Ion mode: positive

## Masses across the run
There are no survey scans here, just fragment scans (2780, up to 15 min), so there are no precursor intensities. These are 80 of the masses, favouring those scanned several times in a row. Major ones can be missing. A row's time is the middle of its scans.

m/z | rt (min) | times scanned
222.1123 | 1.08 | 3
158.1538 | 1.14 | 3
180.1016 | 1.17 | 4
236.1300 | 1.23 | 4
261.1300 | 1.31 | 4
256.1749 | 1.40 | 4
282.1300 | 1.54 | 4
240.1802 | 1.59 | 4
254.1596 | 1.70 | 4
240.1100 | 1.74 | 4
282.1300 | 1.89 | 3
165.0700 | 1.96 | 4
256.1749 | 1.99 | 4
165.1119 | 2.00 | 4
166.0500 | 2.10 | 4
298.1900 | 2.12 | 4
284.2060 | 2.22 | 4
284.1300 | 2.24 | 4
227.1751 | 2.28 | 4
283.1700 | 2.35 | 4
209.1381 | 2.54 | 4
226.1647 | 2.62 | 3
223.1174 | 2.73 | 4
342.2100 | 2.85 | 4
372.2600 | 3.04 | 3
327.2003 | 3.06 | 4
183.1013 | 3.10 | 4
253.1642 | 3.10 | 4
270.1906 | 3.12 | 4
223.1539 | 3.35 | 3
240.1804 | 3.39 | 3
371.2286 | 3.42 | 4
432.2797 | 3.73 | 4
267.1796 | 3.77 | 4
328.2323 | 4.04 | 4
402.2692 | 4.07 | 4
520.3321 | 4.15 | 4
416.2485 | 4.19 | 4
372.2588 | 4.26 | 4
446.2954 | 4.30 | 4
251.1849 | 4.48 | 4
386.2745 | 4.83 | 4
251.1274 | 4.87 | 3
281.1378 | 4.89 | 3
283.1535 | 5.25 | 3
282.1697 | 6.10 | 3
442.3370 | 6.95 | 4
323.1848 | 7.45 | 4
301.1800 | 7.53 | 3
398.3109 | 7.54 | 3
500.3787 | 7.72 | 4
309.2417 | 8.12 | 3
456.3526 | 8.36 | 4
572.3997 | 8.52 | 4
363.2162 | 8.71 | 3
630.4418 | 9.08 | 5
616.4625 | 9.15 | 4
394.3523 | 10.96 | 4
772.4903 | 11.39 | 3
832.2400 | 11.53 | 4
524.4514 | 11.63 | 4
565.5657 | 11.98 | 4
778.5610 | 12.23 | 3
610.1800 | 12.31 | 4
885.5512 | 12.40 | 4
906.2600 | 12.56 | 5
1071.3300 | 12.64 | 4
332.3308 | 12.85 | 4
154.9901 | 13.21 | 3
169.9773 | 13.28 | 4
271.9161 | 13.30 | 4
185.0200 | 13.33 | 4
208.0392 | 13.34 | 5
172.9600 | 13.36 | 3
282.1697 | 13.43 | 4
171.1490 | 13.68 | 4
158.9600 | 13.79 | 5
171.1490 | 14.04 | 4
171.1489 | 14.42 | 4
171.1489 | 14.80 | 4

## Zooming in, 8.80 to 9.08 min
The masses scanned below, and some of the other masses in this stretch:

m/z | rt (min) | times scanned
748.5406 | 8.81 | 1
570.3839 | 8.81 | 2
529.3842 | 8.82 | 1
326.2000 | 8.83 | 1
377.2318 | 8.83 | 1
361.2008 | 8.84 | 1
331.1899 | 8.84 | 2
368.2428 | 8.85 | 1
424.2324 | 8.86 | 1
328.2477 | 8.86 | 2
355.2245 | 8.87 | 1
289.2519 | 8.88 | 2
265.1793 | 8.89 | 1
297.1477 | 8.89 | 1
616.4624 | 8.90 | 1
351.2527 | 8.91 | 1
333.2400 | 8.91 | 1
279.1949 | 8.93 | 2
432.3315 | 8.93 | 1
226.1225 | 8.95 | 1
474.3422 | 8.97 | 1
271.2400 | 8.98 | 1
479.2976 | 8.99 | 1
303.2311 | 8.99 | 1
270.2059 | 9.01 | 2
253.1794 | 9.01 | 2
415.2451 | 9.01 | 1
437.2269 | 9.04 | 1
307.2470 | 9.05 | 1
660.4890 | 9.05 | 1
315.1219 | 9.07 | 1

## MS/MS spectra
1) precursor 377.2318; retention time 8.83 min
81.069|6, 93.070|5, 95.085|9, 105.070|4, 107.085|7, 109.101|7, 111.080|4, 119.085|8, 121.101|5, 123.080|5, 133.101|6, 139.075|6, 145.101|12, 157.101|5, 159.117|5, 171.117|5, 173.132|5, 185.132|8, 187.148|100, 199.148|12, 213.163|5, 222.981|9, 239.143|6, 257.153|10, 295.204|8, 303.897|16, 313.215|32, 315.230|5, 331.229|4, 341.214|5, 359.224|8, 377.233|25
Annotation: Composition C22H33O5+; not identified further. Confidence 1.00.
Fragment ions:
- 377.233 C22H33O5+ (precursor)
- 315.230 C21H31O2+ (CH2O3 lost)
- 313.215 C21H29O2+ (CH2O2 + H2O lost)
- 295.204 C21H27O+
- 257.153 C17H21O2+ (C5H12O3 lost)
- 213.163 C16H21+ (C6H12O5 lost)
- 199.148 C15H19+ (C7H14O5 lost)
- 187.148 C14H19+ (C8H14O5 lost)
- 185.132 C14H17+ (C8H16O5 lost)
- 173.132 C13H17+
- 171.117 C13H15+
- 157.101 C12H13+
- 139.075 C8H11O2+
- 123.080 C8H11O+
- 119.085 C9H11+
- 111.080 C7H11O+
- 109.101 C8H13+
- 107.085 C8H11+
- 105.070 C8H9+
- 95.085 C7H11+
- 93.070 C7H9+
- 81.069 C6H9+

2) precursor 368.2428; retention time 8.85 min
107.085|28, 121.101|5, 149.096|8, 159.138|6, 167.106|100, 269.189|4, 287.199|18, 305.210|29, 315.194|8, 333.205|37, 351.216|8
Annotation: Composition C20H34NO5+; not identified further. Confidence 1.00.
Fragment ions:
- 351.216 C20H31O5+ (NH3 lost)
- 333.205 C20H29O4+ (H2O + NH3 lost)
- 315.194 C20H27O3+ (2 H2O + NH3 lost)
- 305.210 C19H29O3+ (CH5NO2 lost)
- 287.199 C19H27O2+
- 269.189 C19H25O+
- 167.106 C10H15O2+
- 159.138 C9H19O2+
- 149.096 C10H13O+
- 107.085 C8H11+

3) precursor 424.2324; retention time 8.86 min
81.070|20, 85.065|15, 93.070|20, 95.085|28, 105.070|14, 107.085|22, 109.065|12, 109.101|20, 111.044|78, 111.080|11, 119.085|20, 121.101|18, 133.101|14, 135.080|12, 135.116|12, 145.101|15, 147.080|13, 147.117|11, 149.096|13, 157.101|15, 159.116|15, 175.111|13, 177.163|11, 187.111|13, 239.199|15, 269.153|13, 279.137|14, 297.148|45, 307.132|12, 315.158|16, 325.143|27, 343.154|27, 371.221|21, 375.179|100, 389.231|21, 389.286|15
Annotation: C22H34NO7+; most likely C22H30O7 as [M+NH4]+. No structure assigned. Confidence 0.99.
Fragment ions:
- 375.179 C21H27O6+
- 343.154 C20H23O5+
- 325.143 C20H21O4+
- 315.158 C19H23O4+
- 307.132 C20H19O3+
- 297.148 C19H21O3+
- 279.137 C19H19O2+
- 239.199 C15H27O2+ (C7H7NO5 lost)
- 187.111 C13H15O+
- 177.163 C13H21+
- 175.111 C12H15O+
- 157.101 C12H13+
- 149.096 C10H13O+
- 147.080 C10H11O+
- 135.116 C10H15+
- 135.080 C9H11O+
- 119.085 C9H11+
- 111.080 C7H11O+
- 111.044 C6H7O2+
- 109.101 C8H13+
- 109.065 C7H9O+
- 107.085 C8H11+
- 105.070 C8H9+
- 95.085 C7H11+
- 93.070 C7H9+
- 85.065 C5H9O+
- 81.070 C6H9+

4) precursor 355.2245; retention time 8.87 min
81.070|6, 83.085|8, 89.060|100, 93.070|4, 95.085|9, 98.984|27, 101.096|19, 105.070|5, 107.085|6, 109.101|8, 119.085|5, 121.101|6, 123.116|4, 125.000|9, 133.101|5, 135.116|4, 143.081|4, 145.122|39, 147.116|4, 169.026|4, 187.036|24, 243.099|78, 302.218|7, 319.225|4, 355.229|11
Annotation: C16H36O6P+; most likely C16H35O6P as [M+H]+. No structure assigned. Confidence 0.82. Class: Organic phosphoric acids and derivatives.
Fragment ions:
- 243.099 C8H20O6P+ (C8H16 lost)
- 187.036 C4H12O6P+ (C12H24 lost)
- 169.026 C4H10O5P+ (C12H26O lost)
- 145.122 C8H17O2+
- 135.116 C10H15+
- 125.000 C2H6O4P+
- 123.116 C9H15+
- 119.085 C9H11+
- 109.101 C8H13+
- 107.085 C8H11+
- 105.070 C8H9+
- 101.096 C6H13O+
- 98.984 H4O4P+
- 95.085 C7H11+
- 93.070 C7H9+
- 89.060 C4H9O2+
- 83.085 C6H11+
- 81.070 C6H9+
Possible structures for C16H35O6P [M+H]+ (probability):
- 2-(2-butoxyethoxy)ethyl octyl hydrogen phosphate, CCCCCCCCOP(=O)(O)OCCOCCOCCCC (0.10)
- other (0.90)

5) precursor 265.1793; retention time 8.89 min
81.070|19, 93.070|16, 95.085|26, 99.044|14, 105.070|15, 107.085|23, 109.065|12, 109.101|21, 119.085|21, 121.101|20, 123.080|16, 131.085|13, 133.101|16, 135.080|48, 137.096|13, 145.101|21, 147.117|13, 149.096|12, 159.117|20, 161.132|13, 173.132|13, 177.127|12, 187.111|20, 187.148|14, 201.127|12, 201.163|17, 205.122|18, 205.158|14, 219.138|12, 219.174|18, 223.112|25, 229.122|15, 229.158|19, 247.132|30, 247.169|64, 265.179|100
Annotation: Composition C16H25O3+; not identified further. Confidence 0.99.
Fragment ions:
- 265.179 C16H25O3+ (precursor)
- 247.169 C16H23O2+ (H2O lost)
- 229.158 C16H21O+ (2 H2O lost)
- 219.174 C15H23O+ (CH2O2 lost)
- 219.138 C14H19O2+ (C2H6O lost)
- 205.158 C14H21O+ (C2H4O2 lost)
- 205.122 C13H17O2+ (C3H8O lost)
- 201.163 C15H21+ (CH2O2 + H2O lost)
- 201.127 C14H17O+
- 187.148 C14H19+ (C2H6O3 lost)
- 187.111 C13H15O+
- 177.127 C12H17O+ (C4H8O2 lost)
- 173.132 C13H17+ (C3H8O3 lost)
- 161.132 C12H17+ (C4H8O3 lost)
- 149.096 C10H13O+ (C6H12O2 lost)
- 137.096 C9H13O+ (C7H12O2 lost)
- 135.080 C9H11O+ (C7H14O2 lost)
- 131.085 C10H11+ (C6H14O3 lost)
- 123.080 C8H11O+ (C8H14O2 lost)
- 119.085 C9H11+ (C7H14O3 lost)
- 109.101 C8H13+ (C8H12O3 lost)
- 109.065 C7H9O+ (C9H16O2 lost)
- 107.085 C8H11+ (C8H14O3 lost)
- 105.070 C8H9+ (C8H16O3 lost)
- 99.044 C5H7O2+ (C11H18O lost)
- 95.085 C7H11+ (C9H14O3 lost)
- 93.070 C7H9+ (C9H16O3 lost)
- 81.070 C6H9+ (C10H16O3 lost)

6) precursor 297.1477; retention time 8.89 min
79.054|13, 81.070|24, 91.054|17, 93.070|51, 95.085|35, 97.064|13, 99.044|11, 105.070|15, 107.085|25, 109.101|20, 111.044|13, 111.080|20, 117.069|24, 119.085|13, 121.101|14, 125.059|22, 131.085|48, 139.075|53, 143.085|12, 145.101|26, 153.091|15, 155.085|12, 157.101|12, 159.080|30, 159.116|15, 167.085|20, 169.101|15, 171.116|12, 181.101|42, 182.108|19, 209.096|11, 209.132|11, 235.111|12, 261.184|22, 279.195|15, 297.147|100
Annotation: Ion formula probably C19H21O3+. May be an in-source fragment. Confidence 0.89.
Fragment ions:
- 297.147 C19H21O3+ (precursor)
- 235.111 C17H15O+ (C2H6O2 lost)
- 209.132 C16H17+ (C3H4O3 lost)
- 209.096 C15H13O+ (C4H8O2 lost)
- 182.108 C14H14+•
- 181.101 C14H13+ (C5H8O3 lost)
- 171.116 C13H15+ (C6H6O3 lost)
- 169.101 C13H13+ (C6H8O3 lost)
- 167.085 C13H11+ (C6H10O3 lost)
- 159.080 C11H11O+ (C8H10O2 lost)
- 157.101 C12H13+ (C7H8O3 lost)
- 155.085 C12H11+ (C7H10O3 lost)
- 153.091 C9H13O2+ (C10H8O lost)
- 143.085 C11H11+ (C8H10O3 lost)
- 139.075 C8H11O2+ (C11H10O lost)
- 131.085 C10H11+ (C9H10O3 lost)
- 125.059 C7H9O2+ (C12H12O lost)
- 119.085 C9H11+ (C10H10O3 lost)
- 117.069 C9H9+ (C10H12O3 lost)
- 111.080 C7H11O+ (C12H10O2 lost)
- 111.044 C6H7O2+ (C13H14O lost)
- 109.101 C8H13+ (C11H8O3 lost)
- 107.085 C8H11+ (C11H10O3 lost)
- 105.070 C8H9+ (C11H12O3 lost)
- 99.044 C5H7O2+ (C14H14O lost)
- 97.064 C6H9O+
- 95.085 C7H11+
- 93.070 C7H9+
- 91.054 C7H7+
- 81.070 C6H9+
- 79.054 C6H7+

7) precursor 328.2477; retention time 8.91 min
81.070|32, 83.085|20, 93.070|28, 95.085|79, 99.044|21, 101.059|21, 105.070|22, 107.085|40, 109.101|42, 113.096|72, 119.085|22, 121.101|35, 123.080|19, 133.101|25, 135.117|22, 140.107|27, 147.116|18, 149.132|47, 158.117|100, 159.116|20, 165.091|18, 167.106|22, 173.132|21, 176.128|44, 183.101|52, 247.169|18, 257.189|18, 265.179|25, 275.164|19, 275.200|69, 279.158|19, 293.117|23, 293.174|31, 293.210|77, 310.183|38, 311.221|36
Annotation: Composition C18H34NO4+; not identified further. Confidence 0.99.
Fragment ions:
- 311.221 C18H31O4+ (NH3 lost)
- 293.210 C18H29O3+ (H2O + NH3 lost)
- 275.200 C18H27O2+ (2 H2O + NH3 lost)
- 265.179 C16H25O3+
- 257.189 C18H25O+
- 247.169 C16H23O2+
- 183.101 C10H15O3+ (C8H19NO lost)
- 176.128 C8H18NO3+ (C10H16O lost)
- 173.132 C13H17+
- 167.106 C10H15O2+ (C8H19NO2 lost)
- 165.091 C10H13O2+
- 158.117 C8H16NO2+ (C10H18O2 lost)
- 149.132 C11H17+ (C7H17NO4 lost)
- 135.117 C10H15+ (C8H19NO4 lost)
- 123.080 C8H11O+
- 119.085 C9H11+
- 113.096 C7H13O+
- 109.101 C8H13+
- 107.085 C8H11+
- 105.070 C8H9+
- 101.059 C5H9O2+
- 99.044 C5H7O2+
- 95.085 C7H11+
- 93.070 C7H9+
- 83.085 C6H11+
- 81.070 C6H9+

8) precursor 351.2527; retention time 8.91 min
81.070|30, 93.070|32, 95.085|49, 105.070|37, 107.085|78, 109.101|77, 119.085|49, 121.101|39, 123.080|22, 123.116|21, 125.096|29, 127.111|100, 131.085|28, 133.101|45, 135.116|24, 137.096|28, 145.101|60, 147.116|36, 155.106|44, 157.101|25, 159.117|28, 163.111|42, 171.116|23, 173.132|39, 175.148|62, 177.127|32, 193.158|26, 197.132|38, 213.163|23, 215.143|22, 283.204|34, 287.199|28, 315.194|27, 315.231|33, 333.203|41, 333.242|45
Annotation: Composition C21H35O4+; not identified further. Confidence 1.00.
Fragment ions:
- 333.242 C21H33O3+ (H2O lost)
- 315.231 C21H31O2+ (2 H2O lost)
- 287.199 C19H27O2+
- 283.204 C20H27O+
- 193.158 C13H21O+ (C8H14O3 lost)
- 177.127 C12H17O+ (C9H18O3 lost)
- 175.148 C13H19+ (C8H16O4 lost)
- 173.132 C13H17+ (C8H18O4 lost)
- 171.116 C13H15+
- 163.111 C11H15O+ (C10H20O3 lost)
- 157.101 C12H13+
- 155.106 C9H15O2+ (C12H20O2 lost)
- 137.096 C9H13O+
- 135.116 C10H15+
- 131.085 C10H11+
- 127.111 C8H15O+
- 125.096 C8H13O+
- 123.116 C9H15+
- 123.080 C8H11O+
- 119.085 C9H11+
- 109.101 C8H13+
- 107.085 C8H11+
- 105.070 C8H9+
- 95.085 C7H11+
- 93.070 C7H9+
- 81.070 C6H9+

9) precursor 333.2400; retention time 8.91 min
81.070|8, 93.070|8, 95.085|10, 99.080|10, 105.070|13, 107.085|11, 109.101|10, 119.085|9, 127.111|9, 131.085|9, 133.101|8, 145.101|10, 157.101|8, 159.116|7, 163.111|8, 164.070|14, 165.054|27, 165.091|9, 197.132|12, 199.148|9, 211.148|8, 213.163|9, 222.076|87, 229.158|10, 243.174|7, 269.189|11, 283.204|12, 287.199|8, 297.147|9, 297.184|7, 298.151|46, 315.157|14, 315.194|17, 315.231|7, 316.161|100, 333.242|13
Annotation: Ion formula probably C21H33O3+. Some main peaks are unassigned, so the spectrum may be mixed.

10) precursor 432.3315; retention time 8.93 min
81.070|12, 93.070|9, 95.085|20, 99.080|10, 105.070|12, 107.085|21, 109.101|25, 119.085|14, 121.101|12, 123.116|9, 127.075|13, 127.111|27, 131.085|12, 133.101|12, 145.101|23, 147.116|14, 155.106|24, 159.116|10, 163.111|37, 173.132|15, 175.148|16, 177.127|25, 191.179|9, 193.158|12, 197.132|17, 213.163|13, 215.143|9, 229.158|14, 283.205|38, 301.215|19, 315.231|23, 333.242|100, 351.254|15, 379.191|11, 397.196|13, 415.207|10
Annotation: Candidate ion formulas, none certain: C23H46NO6+ 0.73. If C23H46NO6+: assigned product ions: 333.242 C21H33O3+, 315.231 C21H31O2+, 301.215 C20H29O2+, 229.158 C16H21O+, 215.143 C15H19O+, 213.163 C16H21+, 197.132 C15H17+, 193.158 C13H21O+, 191.179 C14H23+, 177.127 C12H17O+, 175.148 C13H19+, 173.132 C13H17+, 163.111 C11H15O+, 155.106 C9H15O2+, 131.085 C10H11+, 127.111 C8H15O+, 127.075 C7H11O2+, 123.116 C9H15+, 119.085 C9H11+, 109.101 C8H13+, 107.085 C8H11+, 105.070 C8H9+, 99.080 C6H11O+, 95.085 C7H11+, 93.070 C7H9+, 81.070 C6H9+. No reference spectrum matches.

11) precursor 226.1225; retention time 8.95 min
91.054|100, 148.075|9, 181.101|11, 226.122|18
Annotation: Composition C15H16NO+; not identified further. Confidence 1.00.
Fragment ions:
- 226.122 C15H16NO+ (precursor)
- 181.101 C14H13+ (CH3NO lost)
- 148.075 C9H10NO+ (C6H6 lost)
- 91.054 C7H7+ (C8H9NO lost)

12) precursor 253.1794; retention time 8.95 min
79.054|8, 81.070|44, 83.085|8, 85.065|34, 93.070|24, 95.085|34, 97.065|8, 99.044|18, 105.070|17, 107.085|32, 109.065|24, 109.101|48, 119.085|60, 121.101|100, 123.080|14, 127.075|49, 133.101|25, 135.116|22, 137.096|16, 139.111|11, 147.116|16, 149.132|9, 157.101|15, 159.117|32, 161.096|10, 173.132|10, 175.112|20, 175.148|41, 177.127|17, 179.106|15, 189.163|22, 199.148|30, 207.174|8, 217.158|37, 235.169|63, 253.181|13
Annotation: Composition C15H25O3+; not identified further. Confidence 1.00.
Fragment ions:
- 253.181 C15H25O3+ (precursor)
- 235.169 C15H23O2+ (H2O lost)
- 217.158 C15H21O+ (2 H2O lost)
- 207.174 C14H23O+ (CH2O2 lost)
- 199.148 C15H19+ (3 H2O lost)
- 189.163 C14H21+ (CH2O2 + H2O lost)
- 179.106 C11H15O2+ (C4H10O lost)
- 177.127 C12H17O+ (C3H8O2 lost)
- 175.148 C13H19+ (C2H6O3 lost)
- 175.112 C12H15O+
- 173.132 C13H17+
- 157.101 C12H13+
- 149.132 C11H17+ (C4H8O3 lost)
- 139.111 C9H15O+ (C6H10O2 lost)
- 137.096 C9H13O+ (C6H12O2 lost)
- 135.116 C10H15+ (C5H10O3 lost)
- 127.075 C7H11O2+ (C8H14O lost)
- 123.080 C8H11O+ (C7H14O2 lost)
- 119.085 C9H11+ (C6H14O3 lost)
- 109.101 C8H13+ (C7H12O3 lost)
- 109.065 C7H9O+ (C8H16O2 lost)
- 107.085 C8H11+ (C7H14O3 lost)
- 105.070 C8H9+ (C7H16O3 lost)
- 99.044 C5H7O2+ (C10H18O lost)
- 97.065 C6H9O+ (C9H16O2 lost)
- 95.085 C7H11+ (C8H14O3 lost)
- 93.070 C7H9+ (C8H16O3 lost)
- 85.065 C5H9O+ (C10H16O2 lost)
- 83.085 C6H11+ (C9H14O3 lost)
- 81.070 C6H9+ (C9H16O3 lost)
- 79.054 C6H7+ (C9H18O3 lost)

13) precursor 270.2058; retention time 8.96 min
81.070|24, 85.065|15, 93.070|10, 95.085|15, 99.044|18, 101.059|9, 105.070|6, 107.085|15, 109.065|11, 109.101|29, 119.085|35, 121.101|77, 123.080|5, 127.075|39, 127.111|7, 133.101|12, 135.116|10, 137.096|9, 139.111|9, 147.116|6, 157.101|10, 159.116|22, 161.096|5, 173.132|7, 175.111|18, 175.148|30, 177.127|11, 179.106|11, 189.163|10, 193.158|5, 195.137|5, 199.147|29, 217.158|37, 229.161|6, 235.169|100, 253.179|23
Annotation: C15H28NO3+; most likely C15H24O3 as [M+NH4]+. No structure assigned. Confidence 0.98.
Fragment ions:
- 253.179 C15H25O3+ (NH3 lost)
- 235.169 C15H23O2+ (H2O + NH3 lost)
- 217.158 C15H21O+ (2 H2O + NH3 lost)
- 199.147 C15H19+
- 195.137 C12H19O2+ (C3H9NO lost)
- 193.158 C13H21O+ (C2H7NO2 lost)
- 189.163 C14H21+
- 177.127 C12H17O+
- 175.148 C13H19+
- 175.111 C12H15O+
- 173.132 C13H17+
- 157.101 C12H13+
- 139.111 C9H15O+ (C6H13NO2 lost)
- 137.096 C9H13O+ (C6H15NO2 lost)
- 135.116 C10H15+ (C5H13NO3 lost)
- 127.111 C8H15O+ (C7H13NO2 lost)
- 127.075 C7H11O2+ (C8H17NO lost)
- 123.080 C8H11O+ (C7H17NO2 lost)
- 119.085 C9H11+
- 109.101 C8H13+ (C7H15NO3 lost)
- 109.065 C7H9O+ (C8H19NO2 lost)
- 107.085 C8H11+ (C7H17NO3 lost)
- 105.070 C8H9+
- 101.059 C5H9O2+ (C10H19NO lost)
- 99.044 C5H7O2+ (C10H21NO lost)
- 95.085 C7H11+ (C8H17NO3 lost)
- 93.070 C7H9+ (C8H19NO3 lost)
- 85.065 C5H9O+ (C10H19NO2 lost)
- 81.070 C6H9+ (C9H19NO3 lost)

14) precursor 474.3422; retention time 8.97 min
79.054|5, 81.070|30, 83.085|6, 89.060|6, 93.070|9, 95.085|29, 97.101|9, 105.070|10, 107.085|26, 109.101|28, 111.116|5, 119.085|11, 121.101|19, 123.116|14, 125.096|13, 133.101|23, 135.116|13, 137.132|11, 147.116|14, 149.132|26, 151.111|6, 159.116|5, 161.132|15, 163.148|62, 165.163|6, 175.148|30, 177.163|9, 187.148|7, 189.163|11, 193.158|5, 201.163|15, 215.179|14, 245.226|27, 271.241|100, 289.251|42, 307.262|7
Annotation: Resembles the [M+NH4]+ spectrum of a known compound (C=C1C(OC2OCC(O)C(O)C2O)CC2C(C)(C)C(O)CCC2(C)C1CCC(C)=CCO, m/z 472.3269); the precursor differs by +H2. So [M+NH4]+ of C25H44O7. The scaffold is a hypothesis.
Fragment ions:
- 307.262 C20H35O2+ (C5H13NO5 lost)
- 215.179 C16H23+
- 201.163 C15H21+
- 189.163 C14H21+
- 187.148 C14H19+
- 177.163 C13H21+
- 175.148 C13H19+
- 163.148 C12H19+
- 161.132 C12H17+
- 149.132 C11H17+
- 137.132 C10H17+
- 135.116 C10H15+
- 123.116 C9H15+
- 119.085 C9H11+
- 111.116 C8H15+
- 109.101 C8H13+
- 107.085 C8H11+
- 105.070 C8H9+
- 97.101 C7H13+
- 95.085 C7H11+
- 93.070 C7H9+
- 83.085 C6H11+
- 81.070 C6H9+
- 79.054 C6H7+

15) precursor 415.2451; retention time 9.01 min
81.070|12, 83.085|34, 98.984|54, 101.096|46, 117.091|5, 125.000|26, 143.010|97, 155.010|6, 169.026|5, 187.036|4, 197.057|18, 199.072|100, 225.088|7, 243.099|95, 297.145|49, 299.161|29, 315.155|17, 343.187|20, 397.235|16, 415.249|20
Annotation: [M+H]+ of C18H39O8P; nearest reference CCCCOCCOP(=O)(OCCOCCCC)OCCOCCC(C)O, or a close isomer.
Fragment ions:
- 415.249 C18H40O8P+ (precursor)
- 397.235 C18H38O7P+ (H2O lost)
- 343.187 C14H32O7P+ (C4H8O lost)
- 315.155 C12H28O7P+ (C6H12O lost)
- 299.161 C12H28O6P+ (C6H12O2 lost)
- 297.145 C12H26O6P+ (C6H14O2 lost)
- 243.099 C8H20O6P+ (C10H20O2 lost)
- 225.088 C8H18O5P+ (C10H22O3 lost)
- 199.072 C6H16O5P+
- 197.057 C6H14O5P+
- 187.036 C4H12O6P+
- 169.026 C4H10O5P+
- 155.010 C3H8O5P+
- 143.010 C2H8O5P+
- 125.000 C2H6O4P+
- 117.091 C6H13O2+
- 101.096 C6H13O+
- 98.984 H4O4P+
- 83.085 C6H11+
- 81.070 C6H9+

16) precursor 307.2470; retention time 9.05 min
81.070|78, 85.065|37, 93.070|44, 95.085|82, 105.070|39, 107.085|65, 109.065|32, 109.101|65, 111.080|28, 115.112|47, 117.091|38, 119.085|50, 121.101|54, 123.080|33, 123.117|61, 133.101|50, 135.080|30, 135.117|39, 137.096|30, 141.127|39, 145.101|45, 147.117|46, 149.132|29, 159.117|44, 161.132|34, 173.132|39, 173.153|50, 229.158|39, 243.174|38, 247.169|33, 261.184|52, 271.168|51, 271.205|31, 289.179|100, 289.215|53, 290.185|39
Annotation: C16H35O5+; most likely C16H34O5 as [M+H]+. No structure assigned. A better scan would help confirm this. Confidence 0.85.
Fragment ions:
- 173.153 C10H21O2+ (C6H14O3 lost)
- 161.132 C12H17+
- 149.132 C11H17+
- 141.127 C9H17O+
- 137.096 C9H13O+
- 135.117 C10H15+
- 135.080 C9H11O+
- 123.117 C9H15+
- 123.080 C8H11O+
- 119.085 C9H11+
- 117.091 C6H13O2+ (C10H22O3 lost)
- 115.112 C7H15O+ (C9H20O4 lost)
- 111.080 C7H11O+
- 109.101 C8H13+
- 109.065 C7H9O+
- 107.085 C8H11+
- 105.070 C8H9+
- 95.085 C7H11+
- 93.070 C7H9+
- 85.065 C5H9O+
- 81.070 C6H9+

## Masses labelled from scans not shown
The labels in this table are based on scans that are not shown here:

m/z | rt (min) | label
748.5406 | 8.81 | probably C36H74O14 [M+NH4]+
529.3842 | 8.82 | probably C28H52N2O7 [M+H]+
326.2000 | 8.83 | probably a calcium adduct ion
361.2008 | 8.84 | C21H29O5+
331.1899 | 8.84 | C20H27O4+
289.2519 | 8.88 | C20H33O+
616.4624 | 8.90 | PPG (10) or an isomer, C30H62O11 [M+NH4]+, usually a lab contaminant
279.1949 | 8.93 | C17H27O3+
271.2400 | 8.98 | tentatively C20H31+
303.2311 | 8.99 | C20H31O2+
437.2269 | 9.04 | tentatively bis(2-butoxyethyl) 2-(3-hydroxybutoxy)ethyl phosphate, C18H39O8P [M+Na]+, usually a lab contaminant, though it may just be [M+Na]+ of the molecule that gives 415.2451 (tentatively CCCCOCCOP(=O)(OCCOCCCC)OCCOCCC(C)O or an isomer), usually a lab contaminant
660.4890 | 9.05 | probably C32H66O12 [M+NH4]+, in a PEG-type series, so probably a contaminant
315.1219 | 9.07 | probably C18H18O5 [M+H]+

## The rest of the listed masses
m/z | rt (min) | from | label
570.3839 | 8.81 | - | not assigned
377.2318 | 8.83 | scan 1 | C22H33O5+
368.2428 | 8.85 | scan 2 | C20H34NO5+
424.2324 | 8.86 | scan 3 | probably C22H30O7 [M+NH4]+
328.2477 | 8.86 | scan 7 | C18H34NO4+
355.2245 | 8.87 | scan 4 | probably C16H35O6P [M+H]+
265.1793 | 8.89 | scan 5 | C16H25O3+
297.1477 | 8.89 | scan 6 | tentatively C19H21O3+
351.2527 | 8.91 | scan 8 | C21H35O4+
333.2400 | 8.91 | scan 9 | tentatively C21H33O3+ (the spectrum may be mixed)
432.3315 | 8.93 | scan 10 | not assigned
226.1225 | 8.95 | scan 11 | C15H16NO+
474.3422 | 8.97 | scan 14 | probably C25H44O7 [M+NH4]+
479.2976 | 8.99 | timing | probably [M+Na]+ of the molecule that gives 474.3422 (C25H44O7)
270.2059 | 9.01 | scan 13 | probably C15H24O3 [M+NH4]+
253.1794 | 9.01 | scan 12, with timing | probably [M+H]+ of the molecule that gives 270.2059 (C15H24O3)
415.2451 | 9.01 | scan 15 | tentatively CCCCOCCOP(=O)(OCCOCCCC)OCCOCCC(C)O or an isomer, C18H39O8P [M+H]+, usually a lab contaminant
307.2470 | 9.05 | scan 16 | probably C16H34O5 [M+H]+

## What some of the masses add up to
- At 8.97 min, 2 masses probably come from one molecule, C25H44O7: 474.3422 [M+NH4]+ and 479.2976 [M+Na]+.
- At 9.01 min, 2 masses probably come from one molecule, C15H24O3: 270.2059 [M+NH4]+ and 253.1794 [M+H]+.